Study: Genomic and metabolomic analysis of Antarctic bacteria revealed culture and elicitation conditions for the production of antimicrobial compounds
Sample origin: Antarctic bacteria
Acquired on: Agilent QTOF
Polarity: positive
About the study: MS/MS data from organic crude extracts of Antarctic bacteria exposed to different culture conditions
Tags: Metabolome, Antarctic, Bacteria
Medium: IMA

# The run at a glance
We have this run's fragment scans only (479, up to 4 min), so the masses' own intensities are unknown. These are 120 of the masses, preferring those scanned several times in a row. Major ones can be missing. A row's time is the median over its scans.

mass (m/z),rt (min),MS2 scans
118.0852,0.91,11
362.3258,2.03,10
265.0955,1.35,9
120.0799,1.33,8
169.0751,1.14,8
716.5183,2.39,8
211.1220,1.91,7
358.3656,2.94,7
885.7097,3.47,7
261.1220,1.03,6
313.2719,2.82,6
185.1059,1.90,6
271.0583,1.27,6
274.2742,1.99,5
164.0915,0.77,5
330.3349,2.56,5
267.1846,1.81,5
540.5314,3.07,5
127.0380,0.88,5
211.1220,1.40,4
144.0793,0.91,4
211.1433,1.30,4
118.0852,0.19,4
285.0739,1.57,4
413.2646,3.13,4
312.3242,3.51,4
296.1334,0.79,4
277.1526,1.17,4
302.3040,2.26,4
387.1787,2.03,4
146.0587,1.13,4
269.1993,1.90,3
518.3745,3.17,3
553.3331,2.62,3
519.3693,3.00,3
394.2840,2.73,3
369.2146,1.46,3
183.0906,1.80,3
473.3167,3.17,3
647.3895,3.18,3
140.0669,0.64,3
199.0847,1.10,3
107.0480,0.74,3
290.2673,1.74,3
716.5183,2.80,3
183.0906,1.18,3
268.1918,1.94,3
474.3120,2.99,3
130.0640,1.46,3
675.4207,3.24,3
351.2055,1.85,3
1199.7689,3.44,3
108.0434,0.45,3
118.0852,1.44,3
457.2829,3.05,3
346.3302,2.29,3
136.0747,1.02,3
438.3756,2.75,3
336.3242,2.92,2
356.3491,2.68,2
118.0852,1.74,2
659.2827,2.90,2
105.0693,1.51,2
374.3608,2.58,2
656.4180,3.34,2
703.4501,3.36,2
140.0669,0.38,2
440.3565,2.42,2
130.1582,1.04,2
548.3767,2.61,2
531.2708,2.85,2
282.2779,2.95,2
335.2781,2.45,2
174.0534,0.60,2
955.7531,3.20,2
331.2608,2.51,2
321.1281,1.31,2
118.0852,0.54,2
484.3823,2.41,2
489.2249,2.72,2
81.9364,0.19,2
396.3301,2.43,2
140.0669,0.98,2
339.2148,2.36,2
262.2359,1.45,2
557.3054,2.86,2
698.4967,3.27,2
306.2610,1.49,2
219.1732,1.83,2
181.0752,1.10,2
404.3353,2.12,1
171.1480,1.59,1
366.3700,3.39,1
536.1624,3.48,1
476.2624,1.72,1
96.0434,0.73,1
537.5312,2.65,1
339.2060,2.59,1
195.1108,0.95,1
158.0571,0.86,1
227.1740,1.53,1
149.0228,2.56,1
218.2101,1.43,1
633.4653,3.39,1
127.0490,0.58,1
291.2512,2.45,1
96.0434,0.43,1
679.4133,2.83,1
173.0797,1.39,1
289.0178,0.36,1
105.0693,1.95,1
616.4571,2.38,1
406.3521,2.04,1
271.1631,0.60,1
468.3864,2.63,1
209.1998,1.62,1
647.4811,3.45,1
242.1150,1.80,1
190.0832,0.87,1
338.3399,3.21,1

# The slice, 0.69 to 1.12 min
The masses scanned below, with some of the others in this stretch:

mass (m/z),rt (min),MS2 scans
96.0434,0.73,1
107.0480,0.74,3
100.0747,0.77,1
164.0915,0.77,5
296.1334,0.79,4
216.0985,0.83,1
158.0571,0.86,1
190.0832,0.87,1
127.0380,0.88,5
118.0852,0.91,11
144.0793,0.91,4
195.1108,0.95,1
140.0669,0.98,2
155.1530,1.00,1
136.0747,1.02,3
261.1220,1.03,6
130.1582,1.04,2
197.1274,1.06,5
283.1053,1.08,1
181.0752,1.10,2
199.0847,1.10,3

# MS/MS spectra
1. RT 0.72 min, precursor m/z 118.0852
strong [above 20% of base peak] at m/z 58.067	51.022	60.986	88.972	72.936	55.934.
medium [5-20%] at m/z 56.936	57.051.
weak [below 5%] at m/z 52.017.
Ion formula probably C5H12NO2+. Much of the strong signal is not assigned to this ion.

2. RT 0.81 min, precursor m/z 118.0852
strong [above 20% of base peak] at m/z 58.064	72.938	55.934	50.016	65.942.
Ion formula probably C5H12NO2+. (p = 0.89).
Annotated peaks:
- m/z 58.064 C3H8N+ loss of C2H4O2

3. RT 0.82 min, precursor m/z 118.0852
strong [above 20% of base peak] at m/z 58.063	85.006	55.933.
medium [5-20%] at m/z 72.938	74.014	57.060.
Ion formula probably C5H12NO2+. Much of the strong signal is not assigned to this ion.

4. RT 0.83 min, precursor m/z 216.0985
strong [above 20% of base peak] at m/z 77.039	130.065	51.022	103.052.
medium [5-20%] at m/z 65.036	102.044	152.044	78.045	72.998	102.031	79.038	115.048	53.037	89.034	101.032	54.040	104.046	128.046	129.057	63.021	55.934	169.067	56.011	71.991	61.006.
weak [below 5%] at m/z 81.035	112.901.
C11H15NNaO2+; most likely C11H15NO2 as [M+Na]+. No structure assigned. Another ion of the same compound would help confirm this. (p = 0.81).
Annotated peaks:
- m/z 130.065 C9H8N+
- m/z 128.046 C7H7NNa+ loss of C4H8O2
- m/z 104.046 C5H7NNa+
- m/z 102.031 C5H5NNa+
- m/z 81.035 C5H5O+
- m/z 77.039 C6H5+

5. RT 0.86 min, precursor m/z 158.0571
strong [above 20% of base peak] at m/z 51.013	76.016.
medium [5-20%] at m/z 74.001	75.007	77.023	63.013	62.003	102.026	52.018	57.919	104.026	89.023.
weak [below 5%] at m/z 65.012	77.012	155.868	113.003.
Ion formula probably C8H9NNaO+. Another ion of the same compound would help confirm this. Much of the strong signal is not assigned to this ion.

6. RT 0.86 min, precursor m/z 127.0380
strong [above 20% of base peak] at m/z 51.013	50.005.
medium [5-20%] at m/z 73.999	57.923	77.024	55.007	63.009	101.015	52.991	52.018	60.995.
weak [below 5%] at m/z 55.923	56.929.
Ion formula probably C6H7O3+. Much of the strong signal is not assigned to this ion.

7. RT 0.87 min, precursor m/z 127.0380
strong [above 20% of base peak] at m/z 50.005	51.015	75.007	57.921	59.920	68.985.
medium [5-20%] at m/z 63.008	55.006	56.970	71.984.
Ion formula probably C6H7O3+. This scan alone may not settle the call. Much of the strong signal is not assigned to this ion.

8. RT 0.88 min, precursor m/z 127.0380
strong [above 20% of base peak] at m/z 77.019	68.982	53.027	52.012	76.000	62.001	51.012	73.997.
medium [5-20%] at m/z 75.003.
Ion formula probably C6H7O3+. This scan alone may not settle the call. Much of the strong signal is not assigned to this ion.

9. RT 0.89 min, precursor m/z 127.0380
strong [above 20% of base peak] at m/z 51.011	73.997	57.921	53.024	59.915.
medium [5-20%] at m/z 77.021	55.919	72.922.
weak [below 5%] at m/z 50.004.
Ion formula probably C6H7O3+. Much of the strong signal is not assigned to this ion.

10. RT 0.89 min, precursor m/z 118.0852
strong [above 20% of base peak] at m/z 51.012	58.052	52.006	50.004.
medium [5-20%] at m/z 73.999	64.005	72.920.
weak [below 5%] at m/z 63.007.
The ion is C5H12NO2+. This scan alone may not settle the call. Much of the strong signal is not assigned to this ion.

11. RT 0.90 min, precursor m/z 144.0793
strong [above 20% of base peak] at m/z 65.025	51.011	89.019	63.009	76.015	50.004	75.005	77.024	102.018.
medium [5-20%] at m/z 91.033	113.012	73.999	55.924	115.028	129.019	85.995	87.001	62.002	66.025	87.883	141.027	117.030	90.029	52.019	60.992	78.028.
The ion is C10H10N+. This scan alone may not settle the call. (p = 0.98).
Annotated peaks:
- m/z 62.002 C4N+ loss of C6H10
- m/z 52.019 C3H2N+ loss of C7H8
- m/z 50.004 C3N+ loss of C7H10

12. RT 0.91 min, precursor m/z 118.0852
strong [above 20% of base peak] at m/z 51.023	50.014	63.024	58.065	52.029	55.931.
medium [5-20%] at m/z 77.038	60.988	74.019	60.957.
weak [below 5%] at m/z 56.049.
Ion formula probably C5H12NO2+. (p = 0.67).
Annotated peaks:
- m/z 58.065 C3H8N+ loss of C2H4O2
- m/z 56.049 C3H6N+ loss of C2H6O2
- m/z 51.023 C4H3+

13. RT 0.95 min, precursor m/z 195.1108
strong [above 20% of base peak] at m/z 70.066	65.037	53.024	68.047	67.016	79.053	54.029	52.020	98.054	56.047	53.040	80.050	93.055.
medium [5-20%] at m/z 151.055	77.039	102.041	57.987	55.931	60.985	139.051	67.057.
Tentatively O=C1C2CCCN2C(=O)C2CCCN12 or a related isomer (C10H14N2O2, [M+H]+). This scan alone may not settle the call. (p = 0.57).
Annotated peaks:
- m/z 139.051 C6H7N2O2+ loss of C4H8
- m/z 80.050 C5H6N+
- m/z 79.053 C6H7+
- m/z 77.039 C6H5+
- m/z 70.066 C4H8N+
- m/z 67.016 C4H3O+
- m/z 53.040 C4H5+
- m/z 52.020 C3H2N+

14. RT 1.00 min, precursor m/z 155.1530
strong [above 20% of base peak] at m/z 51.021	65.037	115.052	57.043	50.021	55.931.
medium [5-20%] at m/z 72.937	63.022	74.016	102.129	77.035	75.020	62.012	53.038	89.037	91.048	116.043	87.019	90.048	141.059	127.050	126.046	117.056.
The ion is C9H19N2+. This scan alone may not settle the call. (p = 0.94).
Annotated peaks:
- m/z 102.129 C6H16N+ loss of C3H3N
- m/z 65.037 C5H5+
- m/z 63.022 C5H3+
- m/z 57.043 C2H5N2+ loss of C7H14
- m/z 53.038 C4H5+
- m/z 51.021 C4H3+

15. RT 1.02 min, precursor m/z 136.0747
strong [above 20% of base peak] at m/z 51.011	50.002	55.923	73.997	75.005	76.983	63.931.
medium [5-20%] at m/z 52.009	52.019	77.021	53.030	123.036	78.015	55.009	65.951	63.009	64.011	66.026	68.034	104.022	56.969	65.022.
Ion formula probably C8H10NO+. This scan alone may not settle the call. Much of the strong signal is not assigned to this ion.

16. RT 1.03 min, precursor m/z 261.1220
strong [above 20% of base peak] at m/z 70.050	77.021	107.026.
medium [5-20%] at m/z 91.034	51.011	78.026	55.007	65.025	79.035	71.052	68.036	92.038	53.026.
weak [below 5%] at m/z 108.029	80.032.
The ion is C14H17N2O3+. This scan alone may not settle the call. Much of the strong signal is not assigned to this ion.

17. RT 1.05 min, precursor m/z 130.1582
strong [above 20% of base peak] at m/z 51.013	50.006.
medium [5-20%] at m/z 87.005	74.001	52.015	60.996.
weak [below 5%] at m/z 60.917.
Ion formula probably C8H20N+. Much of the strong signal is not assigned to this ion.

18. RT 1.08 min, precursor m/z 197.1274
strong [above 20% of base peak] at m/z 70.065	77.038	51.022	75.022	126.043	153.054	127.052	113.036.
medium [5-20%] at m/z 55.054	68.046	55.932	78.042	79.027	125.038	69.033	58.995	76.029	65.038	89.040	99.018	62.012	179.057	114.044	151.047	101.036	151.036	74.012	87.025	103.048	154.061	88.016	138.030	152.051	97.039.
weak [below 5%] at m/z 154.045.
C10H17N2O2+; most likely C10H16N2O2 as [M+H]+. No structure assigned. (p = 0.80).
Annotated peaks:
- m/z 99.018 C3H3N2O2+ loss of C7H14
- m/z 97.039 C4H5N2O+
- m/z 77.038 C6H5+
- m/z 70.065 C4H8N+
- m/z 69.033 C4H5O+
- m/z 65.038 C5H5+
- m/z 55.054 C4H7+
- m/z 51.022 C4H3+

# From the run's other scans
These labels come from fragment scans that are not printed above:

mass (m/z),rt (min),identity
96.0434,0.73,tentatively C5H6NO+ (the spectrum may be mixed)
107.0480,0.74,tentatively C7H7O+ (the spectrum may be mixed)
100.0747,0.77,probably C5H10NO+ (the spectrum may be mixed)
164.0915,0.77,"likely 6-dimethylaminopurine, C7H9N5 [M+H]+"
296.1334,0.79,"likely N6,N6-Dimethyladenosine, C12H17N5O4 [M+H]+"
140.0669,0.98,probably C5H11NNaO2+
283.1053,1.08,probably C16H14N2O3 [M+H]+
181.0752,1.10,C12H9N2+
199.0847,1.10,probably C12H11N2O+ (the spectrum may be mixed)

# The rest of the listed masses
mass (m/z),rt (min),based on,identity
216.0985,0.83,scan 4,probably C11H15NO2 [M+Na]+
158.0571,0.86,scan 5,tentatively C8H9NNaO+ (the spectrum may be mixed)
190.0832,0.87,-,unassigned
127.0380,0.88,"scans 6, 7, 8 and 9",tentatively C6H7O3+ (the spectrum may be mixed)
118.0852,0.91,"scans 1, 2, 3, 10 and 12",tentatively C5H12NO2+ (the spectrum may be mixed)
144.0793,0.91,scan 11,probably C10H10N+
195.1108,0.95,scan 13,"tentatively O=C1C2CCCN2C(=O)C2CCCN12 or an isomer, C10H14N2O2 [M+H]+"
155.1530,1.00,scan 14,probably C9H19N2+
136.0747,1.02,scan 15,tentatively C8H10NO+ (the spectrum may be mixed)
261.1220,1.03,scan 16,probably C14H17N2O3+ (the spectrum may be mixed)
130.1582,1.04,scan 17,tentatively C8H20N+ (the spectrum may be mixed)
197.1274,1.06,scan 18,probably C10H16N2O2 [M+H]+